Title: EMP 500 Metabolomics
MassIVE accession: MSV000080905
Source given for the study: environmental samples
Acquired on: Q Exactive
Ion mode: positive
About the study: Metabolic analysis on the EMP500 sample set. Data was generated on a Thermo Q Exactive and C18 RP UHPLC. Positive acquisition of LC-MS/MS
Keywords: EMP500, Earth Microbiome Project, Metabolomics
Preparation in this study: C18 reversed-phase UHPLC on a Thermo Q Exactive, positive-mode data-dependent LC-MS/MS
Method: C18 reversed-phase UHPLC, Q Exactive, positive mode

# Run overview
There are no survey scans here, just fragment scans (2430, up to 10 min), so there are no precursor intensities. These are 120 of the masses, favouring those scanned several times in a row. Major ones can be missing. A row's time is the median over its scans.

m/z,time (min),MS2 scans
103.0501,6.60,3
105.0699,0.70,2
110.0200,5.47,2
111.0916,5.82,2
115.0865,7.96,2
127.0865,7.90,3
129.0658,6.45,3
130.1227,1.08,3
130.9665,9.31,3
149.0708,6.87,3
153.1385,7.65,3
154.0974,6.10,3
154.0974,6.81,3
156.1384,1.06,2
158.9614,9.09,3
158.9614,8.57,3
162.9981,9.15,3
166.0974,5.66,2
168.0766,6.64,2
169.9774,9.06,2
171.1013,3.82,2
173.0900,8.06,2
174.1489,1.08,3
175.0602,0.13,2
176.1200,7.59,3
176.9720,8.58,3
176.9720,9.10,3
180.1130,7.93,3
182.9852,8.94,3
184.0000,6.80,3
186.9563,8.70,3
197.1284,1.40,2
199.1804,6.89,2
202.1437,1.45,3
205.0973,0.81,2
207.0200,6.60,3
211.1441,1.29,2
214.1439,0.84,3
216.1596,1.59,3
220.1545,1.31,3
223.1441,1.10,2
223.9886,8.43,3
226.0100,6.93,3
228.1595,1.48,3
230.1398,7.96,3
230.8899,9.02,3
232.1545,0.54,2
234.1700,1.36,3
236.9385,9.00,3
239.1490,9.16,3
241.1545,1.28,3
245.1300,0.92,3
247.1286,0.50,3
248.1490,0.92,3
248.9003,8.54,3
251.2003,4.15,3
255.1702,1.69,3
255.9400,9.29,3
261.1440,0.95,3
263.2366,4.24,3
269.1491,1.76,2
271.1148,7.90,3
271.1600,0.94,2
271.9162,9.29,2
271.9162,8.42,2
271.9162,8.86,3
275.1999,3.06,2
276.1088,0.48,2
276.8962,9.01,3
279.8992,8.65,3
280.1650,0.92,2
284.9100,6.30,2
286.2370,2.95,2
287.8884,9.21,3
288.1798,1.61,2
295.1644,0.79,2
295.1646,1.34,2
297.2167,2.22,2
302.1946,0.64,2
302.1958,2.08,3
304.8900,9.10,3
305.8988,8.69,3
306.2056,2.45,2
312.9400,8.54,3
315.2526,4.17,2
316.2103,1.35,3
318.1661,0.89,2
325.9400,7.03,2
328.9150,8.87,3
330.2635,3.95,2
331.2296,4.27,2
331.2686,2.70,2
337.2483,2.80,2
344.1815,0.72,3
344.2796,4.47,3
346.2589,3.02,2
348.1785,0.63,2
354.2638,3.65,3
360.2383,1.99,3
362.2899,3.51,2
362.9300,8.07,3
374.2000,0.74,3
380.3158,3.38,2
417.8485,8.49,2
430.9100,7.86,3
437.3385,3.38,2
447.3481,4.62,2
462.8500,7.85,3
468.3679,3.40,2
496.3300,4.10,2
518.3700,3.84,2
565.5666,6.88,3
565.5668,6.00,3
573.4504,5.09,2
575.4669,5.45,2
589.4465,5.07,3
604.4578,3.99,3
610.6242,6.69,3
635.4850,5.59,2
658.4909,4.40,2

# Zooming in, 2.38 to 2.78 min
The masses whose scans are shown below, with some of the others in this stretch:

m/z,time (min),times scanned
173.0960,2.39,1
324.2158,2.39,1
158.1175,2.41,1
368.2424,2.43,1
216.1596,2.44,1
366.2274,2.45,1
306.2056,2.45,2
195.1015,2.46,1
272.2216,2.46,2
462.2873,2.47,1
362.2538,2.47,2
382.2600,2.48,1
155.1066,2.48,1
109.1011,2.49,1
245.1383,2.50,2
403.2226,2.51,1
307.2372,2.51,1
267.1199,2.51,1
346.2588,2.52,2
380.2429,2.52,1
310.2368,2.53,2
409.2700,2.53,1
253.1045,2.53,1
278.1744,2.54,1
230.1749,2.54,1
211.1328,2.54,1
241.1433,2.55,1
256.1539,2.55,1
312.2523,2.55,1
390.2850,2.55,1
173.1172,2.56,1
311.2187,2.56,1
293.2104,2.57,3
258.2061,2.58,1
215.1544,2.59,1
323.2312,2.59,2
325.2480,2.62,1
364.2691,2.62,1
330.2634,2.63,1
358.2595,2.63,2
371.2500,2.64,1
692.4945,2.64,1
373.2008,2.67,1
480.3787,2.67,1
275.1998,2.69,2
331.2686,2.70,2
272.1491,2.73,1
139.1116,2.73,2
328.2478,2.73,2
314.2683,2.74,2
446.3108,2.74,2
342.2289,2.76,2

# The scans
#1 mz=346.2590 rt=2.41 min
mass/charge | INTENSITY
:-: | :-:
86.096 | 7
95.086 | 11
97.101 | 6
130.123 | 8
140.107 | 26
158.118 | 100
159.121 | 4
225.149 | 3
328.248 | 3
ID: Composition C18H36NO5+; not identified further. Estimated probability 1.00.
Peaks:
m/z 86.096 C5H12N+
m/z 95.086 C7H11+
m/z 97.101 C7H13+
m/z 130.123 C7H16NO+
m/z 140.107 C8H14NO+
m/z 158.118 C8H16NO2+

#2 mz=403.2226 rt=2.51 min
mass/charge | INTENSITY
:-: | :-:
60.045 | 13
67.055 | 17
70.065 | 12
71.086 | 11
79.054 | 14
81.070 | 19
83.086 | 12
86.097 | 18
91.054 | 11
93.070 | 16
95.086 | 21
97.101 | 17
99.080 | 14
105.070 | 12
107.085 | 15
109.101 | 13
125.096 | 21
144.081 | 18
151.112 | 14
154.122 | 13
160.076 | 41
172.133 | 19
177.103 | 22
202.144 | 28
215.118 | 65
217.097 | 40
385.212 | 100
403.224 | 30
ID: Ion C22H31N2O5+, likely [M+H]+ of C22H30N2O5; structure open. Estimated probability 0.84.
Peaks:
m/z 60.045 C2H6NO+
m/z 67.055 C5H7+
m/z 70.065 C4H8N+
m/z 71.086 C5H11+
m/z 79.054 C6H7+
m/z 81.070 C6H9+
m/z 83.086 C6H11+
m/z 86.097 C5H12N+
m/z 91.054 C7H7+
m/z 93.070 C7H9+
m/z 95.086 C7H11+
m/z 97.101 C7H13+
m/z 99.080 C6H11O+
m/z 105.070 C8H9+
m/z 107.085 C8H11+
m/z 109.101 C8H13+
m/z 125.096 C8H13O+
m/z 144.081 C10H10N+
m/z 151.112 C10H15O+
m/z 154.122 C9H16NO+
m/z 160.076 C10H10NO+
m/z 172.133 C9H18NO2+
m/z 177.103 C10H13N2O+
m/z 202.144 C10H20NO3+
m/z 215.118 C13H15N2O+
m/z 217.097 C12H13N2O2+
m/z 385.212 C22H29N2O4+ (loss of H2O)
m/z 403.224 C22H31N2O5+ precursor

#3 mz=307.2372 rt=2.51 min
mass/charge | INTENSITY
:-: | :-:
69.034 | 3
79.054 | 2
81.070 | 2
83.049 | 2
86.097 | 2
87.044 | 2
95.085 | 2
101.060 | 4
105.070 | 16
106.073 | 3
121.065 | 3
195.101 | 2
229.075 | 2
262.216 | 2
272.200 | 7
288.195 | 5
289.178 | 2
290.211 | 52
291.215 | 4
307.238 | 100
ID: Composition C18H31N2O2+; not identified further. Estimated probability 0.98.
Peaks:
m/z 69.034 C4H5O+
m/z 81.070 C6H9+
m/z 83.049 C5H7O+
m/z 87.044 C4H7O2+
m/z 101.060 C5H9O2+
m/z 105.070 C8H9+
m/z 121.065 C8H9O+
m/z 262.216 C17H28NO+ (loss of CH3NO)
m/z 272.200 C18H26NO+ (loss of H2O + NH3)
m/z 290.211 C18H28NO2+ (loss of NH3)
m/z 307.238 C18H31N2O2+ precursor

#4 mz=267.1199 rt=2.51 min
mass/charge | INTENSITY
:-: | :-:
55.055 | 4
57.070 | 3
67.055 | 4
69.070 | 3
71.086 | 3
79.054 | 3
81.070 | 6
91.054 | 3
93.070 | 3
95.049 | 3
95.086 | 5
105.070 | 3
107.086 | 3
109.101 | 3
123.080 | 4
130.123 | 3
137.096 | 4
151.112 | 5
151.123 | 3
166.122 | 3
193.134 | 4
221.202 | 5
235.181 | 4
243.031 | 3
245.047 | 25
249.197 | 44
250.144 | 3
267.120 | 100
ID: Best ion formula, uncertain: C12H20NaO5+. This scan alone may not settle the call.

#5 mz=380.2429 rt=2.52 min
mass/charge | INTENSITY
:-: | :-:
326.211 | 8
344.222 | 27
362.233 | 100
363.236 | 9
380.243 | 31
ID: Composition C21H34NO5+; not identified further. Estimated probability 0.99.
Peaks:
m/z 326.211 C21H28NO2+ (loss of 3 H2O)
m/z 344.222 C21H30NO3+ (loss of 2 H2O)
m/z 362.233 C21H32NO4+ (loss of H2O)
m/z 380.243 C21H34NO5+ precursor

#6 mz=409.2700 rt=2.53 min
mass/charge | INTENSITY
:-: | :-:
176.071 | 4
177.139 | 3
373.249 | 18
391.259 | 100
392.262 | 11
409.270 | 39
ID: Best ion formula, uncertain: C22H37N2O5+. Estimated probability 0.59.
Peaks:
m/z 176.071 C10H10NO2+
m/z 373.249 C22H33N2O3+ (loss of 2 H2O)
m/z 391.259 C22H35N2O4+ (loss of H2O)
m/z 409.270 C22H37N2O5+ precursor

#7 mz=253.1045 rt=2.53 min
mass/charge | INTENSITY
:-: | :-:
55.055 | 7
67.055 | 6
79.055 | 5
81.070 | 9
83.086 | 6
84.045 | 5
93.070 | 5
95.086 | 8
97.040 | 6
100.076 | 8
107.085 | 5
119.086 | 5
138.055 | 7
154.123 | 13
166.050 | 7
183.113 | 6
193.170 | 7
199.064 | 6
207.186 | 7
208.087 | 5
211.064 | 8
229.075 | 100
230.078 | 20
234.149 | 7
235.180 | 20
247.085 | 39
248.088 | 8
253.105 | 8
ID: Best ion formula, uncertain: C11H18NaO5+. This ion alone may not settle the call. Much of the strong signal is not assigned to this ion.

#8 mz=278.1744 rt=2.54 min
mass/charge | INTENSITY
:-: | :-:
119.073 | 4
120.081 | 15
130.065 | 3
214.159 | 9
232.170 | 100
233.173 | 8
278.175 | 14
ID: Ion C16H24NO3+, likely [M+H]+ of C16H23NO3; structure open. Estimated probability 1.00. Likely class: Carboxylic acids and derivatives.
Peaks:
m/z 120.081 C8H10N+
m/z 214.159 C15H20N+ (loss of CH2O2 + H2O)
m/z 232.170 C15H22NO+ (loss of CH2O2)
m/z 278.175 C16H24NO3+ precursor
Structure candidates for C16H23NO3 [M+H]+, most likely first:
CCCCCC(=O)CNC(Cc1ccccc1)C(=O)O (in silico): 18%
something else: 82%

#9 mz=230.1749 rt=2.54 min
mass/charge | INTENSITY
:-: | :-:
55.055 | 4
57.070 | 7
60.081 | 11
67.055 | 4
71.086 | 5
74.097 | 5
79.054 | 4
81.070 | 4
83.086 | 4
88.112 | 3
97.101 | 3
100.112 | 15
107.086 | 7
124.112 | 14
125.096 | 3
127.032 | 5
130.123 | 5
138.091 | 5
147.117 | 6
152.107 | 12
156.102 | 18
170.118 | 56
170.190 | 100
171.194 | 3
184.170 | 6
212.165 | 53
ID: Ion C12H24NO3+, likely [M+H]+ of C12H23NO3; structure open. Estimated probability 0.84.
Peaks:
m/z 57.070 C4H9+
m/z 60.081 C3H10N+
m/z 67.055 C5H7+
m/z 71.086 C5H11+
m/z 74.097 C4H12N+
m/z 79.054 C6H7+
m/z 83.086 C6H11+
m/z 100.112 C6H14N+
m/z 107.086 C8H11+
m/z 124.112 C8H14N+
m/z 130.123 C7H16NO+
m/z 147.117 C11H15+
m/z 152.107 C9H14NO+
m/z 156.102 C8H14NO2+ (loss of C4H10O)
m/z 170.118 C9H16NO2+ (loss of C3H8O)
m/z 184.170 C11H22NO+ (loss of CH2O2)
m/z 212.165 C12H22NO2+ (loss of H2O)
Structure candidates for C12H23NO3 [M+H]+, most likely first:
CC(C)NC(=O)CCCCCCCC(=O)O (in silico): 13%
CCCNC(=O)CCCCCCCC(=O)O (in silico): 5%
something else: 82%

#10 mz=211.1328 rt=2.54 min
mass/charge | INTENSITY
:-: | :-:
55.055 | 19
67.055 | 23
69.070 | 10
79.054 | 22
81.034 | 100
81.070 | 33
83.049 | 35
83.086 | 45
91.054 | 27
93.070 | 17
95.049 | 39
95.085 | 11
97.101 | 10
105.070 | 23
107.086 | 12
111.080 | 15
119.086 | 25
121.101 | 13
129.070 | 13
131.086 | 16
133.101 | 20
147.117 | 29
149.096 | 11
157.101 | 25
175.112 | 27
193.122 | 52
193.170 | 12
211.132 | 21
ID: Composition C12H19O3+; not identified further. Estimated probability 1.00.
Peaks:
m/z 55.055 C4H7+
m/z 67.055 C5H7+
m/z 69.070 C5H9+
m/z 79.054 C6H7+
m/z 81.034 C5H5O+
m/z 81.070 C6H9+
m/z 83.049 C5H7O+
m/z 83.086 C6H11+
m/z 91.054 C7H7+
m/z 93.070 C7H9+
m/z 95.049 C6H7O+
m/z 95.085 C7H11+
m/z 97.101 C7H13+
m/z 105.070 C8H9+
m/z 107.086 C8H11+
m/z 111.080 C7H11O+
m/z 119.086 C9H11+ (loss of C3H8O3)
m/z 129.070 C10H9+
m/z 131.086 C10H11+
m/z 133.101 C10H13+ (loss of C2H6O3)
m/z 147.117 C11H15+ (loss of CH2O2 + H2O)
m/z 149.096 C10H13O+ (loss of C2H6O2)
m/z 157.101 C12H13+ (loss of 3 H2O)
m/z 175.112 C12H15O+ (loss of 2 H2O)
m/z 193.122 C12H17O2+ (loss of H2O)
m/z 211.132 C12H19O3+ precursor

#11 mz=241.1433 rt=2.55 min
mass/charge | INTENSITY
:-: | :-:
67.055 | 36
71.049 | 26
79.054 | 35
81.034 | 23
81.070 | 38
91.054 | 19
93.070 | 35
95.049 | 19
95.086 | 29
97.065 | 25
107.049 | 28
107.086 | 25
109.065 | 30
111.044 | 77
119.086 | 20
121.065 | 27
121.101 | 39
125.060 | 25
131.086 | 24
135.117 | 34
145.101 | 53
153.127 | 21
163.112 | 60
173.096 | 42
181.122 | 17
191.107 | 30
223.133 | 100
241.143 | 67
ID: Composition C13H21O4+; not identified further. Estimated probability 1.00.
Peaks:
m/z 67.055 C5H7+
m/z 71.049 C4H7O+
m/z 79.054 C6H7+
m/z 81.034 C5H5O+
m/z 81.070 C6H9+
m/z 91.054 C7H7+
m/z 93.070 C7H9+
m/z 95.049 C6H7O+
m/z 95.086 C7H11+
m/z 97.065 C6H9O+
m/z 107.049 C7H7O+
m/z 107.086 C8H11+
m/z 109.065 C7H9O+
m/z 111.044 C6H7O2+
m/z 119.086 C9H11+
m/z 121.065 C8H9O+
m/z 125.060 C7H9O2+
m/z 131.086 C10H11+
m/z 135.117 C10H15+
m/z 145.101 C11H13+
m/z 153.127 C10H17O+ (loss of C3H4O3)
m/z 163.112 C11H15O+ (loss of C2H6O3)
m/z 173.096 C12H13O+
m/z 181.122 C11H17O2+ (loss of C2H4O2)
m/z 191.107 C12H15O2+
m/z 223.133 C13H19O3+ (loss of H2O)
m/z 241.143 C13H21O4+ precursor

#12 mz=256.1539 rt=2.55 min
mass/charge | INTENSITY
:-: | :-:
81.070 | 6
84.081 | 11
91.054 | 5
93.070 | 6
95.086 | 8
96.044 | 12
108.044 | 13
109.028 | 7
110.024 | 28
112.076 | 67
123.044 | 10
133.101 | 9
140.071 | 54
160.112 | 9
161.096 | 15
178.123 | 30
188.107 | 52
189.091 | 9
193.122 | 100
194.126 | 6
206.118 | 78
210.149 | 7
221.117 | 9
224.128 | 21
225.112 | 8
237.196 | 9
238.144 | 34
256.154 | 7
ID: Composition C13H22NO4+; not identified further. Estimated probability 0.98.
Peaks:
m/z 81.070 C6H9+
m/z 84.081 C5H10N+
m/z 91.054 C7H7+
m/z 93.070 C7H9+
m/z 95.086 C7H11+
m/z 96.044 C5H6NO+
m/z 108.044 C6H6NO+
m/z 109.028 C6H5O2+
m/z 110.024 C5H4NO2+
m/z 112.076 C6H10NO+
m/z 123.044 C7H7O2+
m/z 133.101 C10H13+
m/z 140.071 C7H10NO2+
m/z 160.112 C11H14N+
m/z 161.096 C11H13O+
m/z 178.123 C11H16NO+ (loss of C2H6O3)
m/z 188.107 C12H14NO+
m/z 189.091 C12H13O2+
m/z 193.122 C12H17O2+ (loss of CH5NO2)
m/z 206.118 C12H16NO2+
m/z 210.149 C12H20NO2+ (loss of CH2O2)
m/z 221.117 C13H17O3+ (loss of H2O + NH3)
m/z 224.128 C12H18NO3+ (loss of CH4O)
m/z 225.112 C12H17O4+ (loss of CH5N)
m/z 238.144 C13H20NO3+ (loss of H2O)
m/z 256.154 C13H22NO4+ precursor

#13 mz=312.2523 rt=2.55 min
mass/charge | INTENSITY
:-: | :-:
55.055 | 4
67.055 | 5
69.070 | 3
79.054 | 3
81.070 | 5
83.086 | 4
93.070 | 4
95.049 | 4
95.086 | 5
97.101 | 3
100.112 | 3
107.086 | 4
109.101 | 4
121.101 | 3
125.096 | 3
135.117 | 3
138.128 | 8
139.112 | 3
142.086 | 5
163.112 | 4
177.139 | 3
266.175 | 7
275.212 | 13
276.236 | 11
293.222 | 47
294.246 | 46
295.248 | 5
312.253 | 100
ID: Fragments with one fitting formula: 138.128 C9H16N+, 135.117 C10H15+, 109.101 C8H13+, 107.086 C8H11+, 100.112 C6H14N+, 97.101 C7H13+, 95.086 C7H11+, 93.070 C7H9+, 83.086 C6H11+, 81.070 C6H9+, 79.054 C6H7+, 69.070 C5H9+, 67.055 C5H7+, 55.055 C4H7+. No confident formula. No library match.

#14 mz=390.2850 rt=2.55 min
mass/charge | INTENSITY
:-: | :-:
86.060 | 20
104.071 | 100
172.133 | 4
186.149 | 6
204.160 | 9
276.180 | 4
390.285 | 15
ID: Best ion formula, uncertain: C20H40NO6+. This scan alone may not settle the call. Estimated probability 0.58.
Peaks:
m/z 186.149 C10H20NO2+
m/z 204.160 C10H22NO3+
m/z 276.180 C13H26NO5+
m/z 390.285 C20H40NO6+ precursor

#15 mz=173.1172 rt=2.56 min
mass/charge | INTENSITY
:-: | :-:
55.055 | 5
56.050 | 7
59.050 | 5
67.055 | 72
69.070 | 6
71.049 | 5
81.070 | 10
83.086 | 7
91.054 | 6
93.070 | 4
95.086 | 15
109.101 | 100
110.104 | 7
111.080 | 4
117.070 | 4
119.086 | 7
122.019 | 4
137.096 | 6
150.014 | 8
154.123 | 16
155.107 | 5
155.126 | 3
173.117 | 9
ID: Ion C9H17O3+, likely [M+H]+ of C9H16O3; structure open. Estimated probability 0.93.
Peaks:
m/z 55.055 C4H7+
m/z 59.050 C3H7O+
m/z 67.055 C5H7+
m/z 69.070 C5H9+
m/z 71.049 C4H7O+
m/z 81.070 C6H9+ (loss of C3H8O3)
m/z 83.086 C6H11+ (loss of C3H6O3)
m/z 91.054 C7H7+
m/z 93.070 C7H9+
m/z 95.086 C7H11+ (loss of C2H6O3)
m/z 109.101 C8H13+ (loss of CH2O2 + H2O)
m/z 111.080 C7H11O+ (loss of C2H6O2)
m/z 119.086 C9H11+ (loss of 3 H2O)
m/z 137.096 C9H13O+ (loss of 2 H2O)
m/z 155.107 C9H15O2+ (loss of H2O)
m/z 173.117 C9H17O3+ precursor

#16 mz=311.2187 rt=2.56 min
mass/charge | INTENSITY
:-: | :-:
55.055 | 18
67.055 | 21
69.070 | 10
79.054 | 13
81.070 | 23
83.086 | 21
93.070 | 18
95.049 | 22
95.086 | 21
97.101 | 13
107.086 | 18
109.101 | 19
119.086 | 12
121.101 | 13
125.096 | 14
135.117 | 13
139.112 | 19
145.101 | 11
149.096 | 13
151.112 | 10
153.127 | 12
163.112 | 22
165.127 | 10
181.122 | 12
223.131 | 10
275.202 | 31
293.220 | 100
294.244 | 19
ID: Fragments with one fitting formula: 109.101 C8H13+, 107.086 C8H11+, 97.101 C7H13+, 95.086 C7H11+, 93.070 C7H9+, 83.086 C6H11+, 81.070 C6H9+, 79.054 C6H7+, 69.070 C5H9+, 67.055 C5H7+, 55.055 C4H7+. No confident formula. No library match.

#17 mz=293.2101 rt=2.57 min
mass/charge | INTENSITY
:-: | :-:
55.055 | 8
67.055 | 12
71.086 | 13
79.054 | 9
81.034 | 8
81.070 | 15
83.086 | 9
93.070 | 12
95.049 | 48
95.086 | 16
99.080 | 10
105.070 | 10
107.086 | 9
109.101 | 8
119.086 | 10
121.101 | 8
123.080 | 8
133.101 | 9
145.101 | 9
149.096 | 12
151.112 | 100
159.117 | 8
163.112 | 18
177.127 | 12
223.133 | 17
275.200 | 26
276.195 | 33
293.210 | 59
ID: Composition C18H29O3+; not identified further. Estimated probability 1.00.
Peaks:
m/z 55.055 C4H7+
m/z 67.055 C5H7+
m/z 71.086 C5H11+
m/z 79.054 C6H7+
m/z 81.034 C5H5O+
m/z 81.070 C6H9+
m/z 83.086 C6H11+
m/z 93.070 C7H9+
m/z 95.049 C6H7O+
m/z 95.086 C7H11+
m/z 99.080 C6H11O+
m/z 105.070 C8H9+
m/z 107.086 C8H11+
m/z 109.101 C8H13+
m/z 119.086 C9H11+
m/z 123.080 C8H11O+
m/z 133.101 C10H13+
m/z 145.101 C11H13+
m/z 149.096 C10H13O+
m/z 151.112 C10H15O+
m/z 159.117 C12H15+
m/z 163.112 C11H15O+
m/z 177.127 C12H17O+
m/z 223.133 C13H19O3+ (loss of C5H10)
m/z 275.200 C18H27O2+ (loss of H2O)
m/z 293.210 C18H29O3+ precursor

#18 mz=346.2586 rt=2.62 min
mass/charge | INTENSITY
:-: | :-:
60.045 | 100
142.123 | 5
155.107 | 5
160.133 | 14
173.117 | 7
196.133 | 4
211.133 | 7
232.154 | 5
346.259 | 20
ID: Best ion formula, uncertain: C18H36NO5+. This scan alone may not settle the call. Estimated probability 0.89.
Peaks:
m/z 155.107 C9H15O2+
m/z 160.133 C8H18NO2+
m/z 173.117 C9H17O3+
m/z 232.154 C11H22NO4+
m/z 346.259 C18H36NO5+ precursor

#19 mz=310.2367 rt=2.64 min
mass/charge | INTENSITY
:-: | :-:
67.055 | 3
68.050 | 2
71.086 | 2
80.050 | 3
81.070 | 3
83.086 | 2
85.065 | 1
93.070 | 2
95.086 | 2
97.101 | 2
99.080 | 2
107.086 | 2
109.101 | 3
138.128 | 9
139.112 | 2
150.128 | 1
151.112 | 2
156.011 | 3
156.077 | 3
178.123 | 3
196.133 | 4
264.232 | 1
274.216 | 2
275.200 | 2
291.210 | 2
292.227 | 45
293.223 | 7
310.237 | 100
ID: Composition C18H32NO3+; not identified further. Estimated probability 0.99.
Peaks:
m/z 71.086 C5H11+
m/z 80.050 C5H6N+
m/z 81.070 C6H9+
m/z 83.086 C6H11+
m/z 93.070 C7H9+
m/z 95.086 C7H11+
m/z 99.080 C6H11O+
m/z 109.101 C8H13+
m/z 138.128 C9H16N+
m/z 139.112 C9H15O+
m/z 178.123 C11H16NO+
m/z 196.133 C11H18NO2+
m/z 274.216 C18H28NO+ (loss of 2 H2O)
m/z 275.200 C18H27O2+ (loss of H2O + NH3)
m/z 292.227 C18H30NO2+ (loss of H2O)
m/z 310.237 C18H32NO3+ precursor

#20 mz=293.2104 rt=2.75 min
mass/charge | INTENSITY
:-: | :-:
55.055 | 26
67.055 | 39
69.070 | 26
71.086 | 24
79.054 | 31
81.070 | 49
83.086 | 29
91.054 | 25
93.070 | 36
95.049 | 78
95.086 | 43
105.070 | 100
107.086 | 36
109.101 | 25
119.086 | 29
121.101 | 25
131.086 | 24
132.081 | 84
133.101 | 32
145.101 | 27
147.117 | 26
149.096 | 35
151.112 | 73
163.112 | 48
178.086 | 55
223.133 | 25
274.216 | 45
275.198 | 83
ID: Ion C18H29O3+, likely [M+H]+ of C18H28O3; structure open. Estimated probability 0.84.
Peaks:
m/z 55.055 C4H7+
m/z 67.055 C5H7+
m/z 69.070 C5H9+
m/z 71.086 C5H11+
m/z 79.054 C6H7+
m/z 81.070 C6H9+
m/z 83.086 C6H11+
m/z 91.054 C7H7+
m/z 93.070 C7H9+
m/z 95.049 C6H7O+
m/z 95.086 C7H11+
m/z 105.070 C8H9+
m/z 107.086 C8H11+
m/z 109.101 C8H13+
m/z 119.086 C9H11+
m/z 131.086 C10H11+
m/z 133.101 C10H13+
m/z 145.101 C11H13+
m/z 147.117 C11H15+
m/z 149.096 C10H13O+
m/z 151.112 C10H15O+
m/z 163.112 C11H15O+
m/z 223.133 C13H19O3+ (loss of C5H10)

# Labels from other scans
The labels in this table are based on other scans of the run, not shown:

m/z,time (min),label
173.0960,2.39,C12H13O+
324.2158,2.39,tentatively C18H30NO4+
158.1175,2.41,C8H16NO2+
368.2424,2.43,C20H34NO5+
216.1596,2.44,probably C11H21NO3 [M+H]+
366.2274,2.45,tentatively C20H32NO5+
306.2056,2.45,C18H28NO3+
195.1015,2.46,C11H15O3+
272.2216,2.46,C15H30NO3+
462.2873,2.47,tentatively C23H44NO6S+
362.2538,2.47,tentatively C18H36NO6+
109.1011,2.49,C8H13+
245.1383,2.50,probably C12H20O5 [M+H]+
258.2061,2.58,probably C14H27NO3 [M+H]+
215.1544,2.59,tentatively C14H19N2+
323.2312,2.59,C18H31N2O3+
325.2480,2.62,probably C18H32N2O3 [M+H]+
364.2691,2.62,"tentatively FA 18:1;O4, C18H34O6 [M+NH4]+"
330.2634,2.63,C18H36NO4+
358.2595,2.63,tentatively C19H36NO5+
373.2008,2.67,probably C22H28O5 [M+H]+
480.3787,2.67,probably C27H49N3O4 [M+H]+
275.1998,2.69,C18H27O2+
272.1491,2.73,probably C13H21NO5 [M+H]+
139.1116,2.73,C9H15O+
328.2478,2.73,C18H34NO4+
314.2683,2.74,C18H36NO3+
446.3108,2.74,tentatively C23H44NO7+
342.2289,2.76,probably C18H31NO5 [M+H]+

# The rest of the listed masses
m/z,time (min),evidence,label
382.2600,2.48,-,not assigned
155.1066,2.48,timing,probably [M+H-H2O]+ of the molecule that gives 173.1172 (C9H16O3)
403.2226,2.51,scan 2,probably C22H30N2O5 [M+H]+
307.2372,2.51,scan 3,C18H31N2O2+
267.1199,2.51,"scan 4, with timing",probably [M+Na]+ of the molecule that gives 245.1383 (C12H20O5)
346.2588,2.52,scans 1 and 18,C18H36NO5+
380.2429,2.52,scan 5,C21H34NO5+
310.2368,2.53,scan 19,C18H32NO3+
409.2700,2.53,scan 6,tentatively C22H37N2O5+
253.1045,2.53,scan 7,tentatively C11H18NaO5+ (the spectrum may be mixed)
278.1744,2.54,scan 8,probably C16H23NO3 [M+H]+
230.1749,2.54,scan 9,probably C12H23NO3 [M+H]+
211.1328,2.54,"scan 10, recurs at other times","C12H19O3+ (perhaps background, or a peak's tail)"
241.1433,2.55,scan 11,C13H21O4+
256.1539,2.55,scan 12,C13H22NO4+
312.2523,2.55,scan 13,not assigned
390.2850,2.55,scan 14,tentatively C20H40NO6+
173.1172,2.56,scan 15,probably C9H16O3 [M+H]+
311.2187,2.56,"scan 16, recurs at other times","not assigned (perhaps background, or a peak's tail)"
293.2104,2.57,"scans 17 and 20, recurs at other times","probably C18H28O3 [M+H]+ (perhaps background, or a peak's tail)"
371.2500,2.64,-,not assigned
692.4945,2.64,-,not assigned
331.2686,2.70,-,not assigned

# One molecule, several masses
- At 2.50 min, 2 masses probably come from one molecule, C12H20O5: 245.1383 [M+H]+ and 267.1199 [M+Na]+.
- At 2.56 min, 2 masses probably come from one molecule, C9H16O3: 173.1172 [M+H]+ and 155.1066 [M+H-H2O]+.